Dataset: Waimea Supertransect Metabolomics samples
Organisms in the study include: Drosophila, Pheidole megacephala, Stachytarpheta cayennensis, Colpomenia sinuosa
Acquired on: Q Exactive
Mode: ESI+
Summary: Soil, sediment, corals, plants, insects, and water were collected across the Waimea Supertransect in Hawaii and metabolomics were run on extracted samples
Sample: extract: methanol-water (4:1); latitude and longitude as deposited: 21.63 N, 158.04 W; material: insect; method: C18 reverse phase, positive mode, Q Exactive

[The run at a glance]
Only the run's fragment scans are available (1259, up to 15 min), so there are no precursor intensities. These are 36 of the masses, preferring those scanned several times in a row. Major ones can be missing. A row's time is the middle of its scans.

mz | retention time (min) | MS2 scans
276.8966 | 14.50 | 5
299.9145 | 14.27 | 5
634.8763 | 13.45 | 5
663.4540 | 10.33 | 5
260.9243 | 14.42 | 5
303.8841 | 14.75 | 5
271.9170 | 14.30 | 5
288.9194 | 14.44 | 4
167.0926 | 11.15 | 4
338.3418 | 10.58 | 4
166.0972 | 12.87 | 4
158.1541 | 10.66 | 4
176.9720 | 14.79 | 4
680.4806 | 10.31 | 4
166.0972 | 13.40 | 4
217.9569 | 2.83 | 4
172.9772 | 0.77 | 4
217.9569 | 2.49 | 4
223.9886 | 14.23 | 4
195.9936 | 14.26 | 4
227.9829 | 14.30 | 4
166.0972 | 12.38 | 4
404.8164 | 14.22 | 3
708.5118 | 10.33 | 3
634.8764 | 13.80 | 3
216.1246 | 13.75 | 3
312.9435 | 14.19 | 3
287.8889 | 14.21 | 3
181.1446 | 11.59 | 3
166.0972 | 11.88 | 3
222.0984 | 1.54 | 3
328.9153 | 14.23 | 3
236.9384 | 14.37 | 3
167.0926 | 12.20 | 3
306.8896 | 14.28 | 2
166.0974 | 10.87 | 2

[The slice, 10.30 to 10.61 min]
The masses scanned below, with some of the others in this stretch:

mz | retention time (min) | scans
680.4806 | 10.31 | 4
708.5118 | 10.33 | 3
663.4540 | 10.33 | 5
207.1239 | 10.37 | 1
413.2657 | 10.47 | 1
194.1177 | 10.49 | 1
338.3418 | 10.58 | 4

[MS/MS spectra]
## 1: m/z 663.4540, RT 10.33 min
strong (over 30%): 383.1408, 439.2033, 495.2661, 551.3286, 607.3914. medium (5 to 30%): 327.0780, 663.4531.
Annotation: Composition C42H64O4P+; not identified further.

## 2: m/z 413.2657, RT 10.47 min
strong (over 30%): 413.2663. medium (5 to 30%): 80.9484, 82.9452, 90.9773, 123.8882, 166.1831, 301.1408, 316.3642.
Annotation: Composition C24H38NaO4+; not identified further. This scan alone may not settle the call.

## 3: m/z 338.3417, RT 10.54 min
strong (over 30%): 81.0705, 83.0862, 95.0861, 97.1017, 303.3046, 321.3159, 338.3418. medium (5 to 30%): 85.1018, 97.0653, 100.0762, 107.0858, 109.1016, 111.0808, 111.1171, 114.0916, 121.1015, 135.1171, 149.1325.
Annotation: Likely formula C22H43NO ([M+H]+, ion C22H44NO+).
Annotated peaks:
81.0705: C6H9+
83.0862: C6H11+
85.1018: C6H13+
95.0861: C7H11+
97.0653: C6H9O+
97.1017: C7H13+
100.0762: C5H10NO+
107.0858: C8H11+
109.1016: C8H13+
111.0808: C7H11O+
111.1171: C8H15+
114.0916: C6H12NO+
121.1015: C9H13+
135.1171: C10H15+
149.1325: C11H17+
321.3159: C22H41O+ (loss of NH3)
338.3418: precursor

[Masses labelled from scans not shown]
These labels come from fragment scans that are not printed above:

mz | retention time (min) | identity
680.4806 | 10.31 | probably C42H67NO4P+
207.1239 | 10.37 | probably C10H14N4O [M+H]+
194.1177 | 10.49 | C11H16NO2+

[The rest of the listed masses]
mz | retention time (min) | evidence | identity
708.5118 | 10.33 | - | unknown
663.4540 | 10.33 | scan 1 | probably C42H64O4P+
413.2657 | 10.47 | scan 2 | probably C24H38NaO4+
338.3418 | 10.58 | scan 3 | probably C22H43NO [M+H]+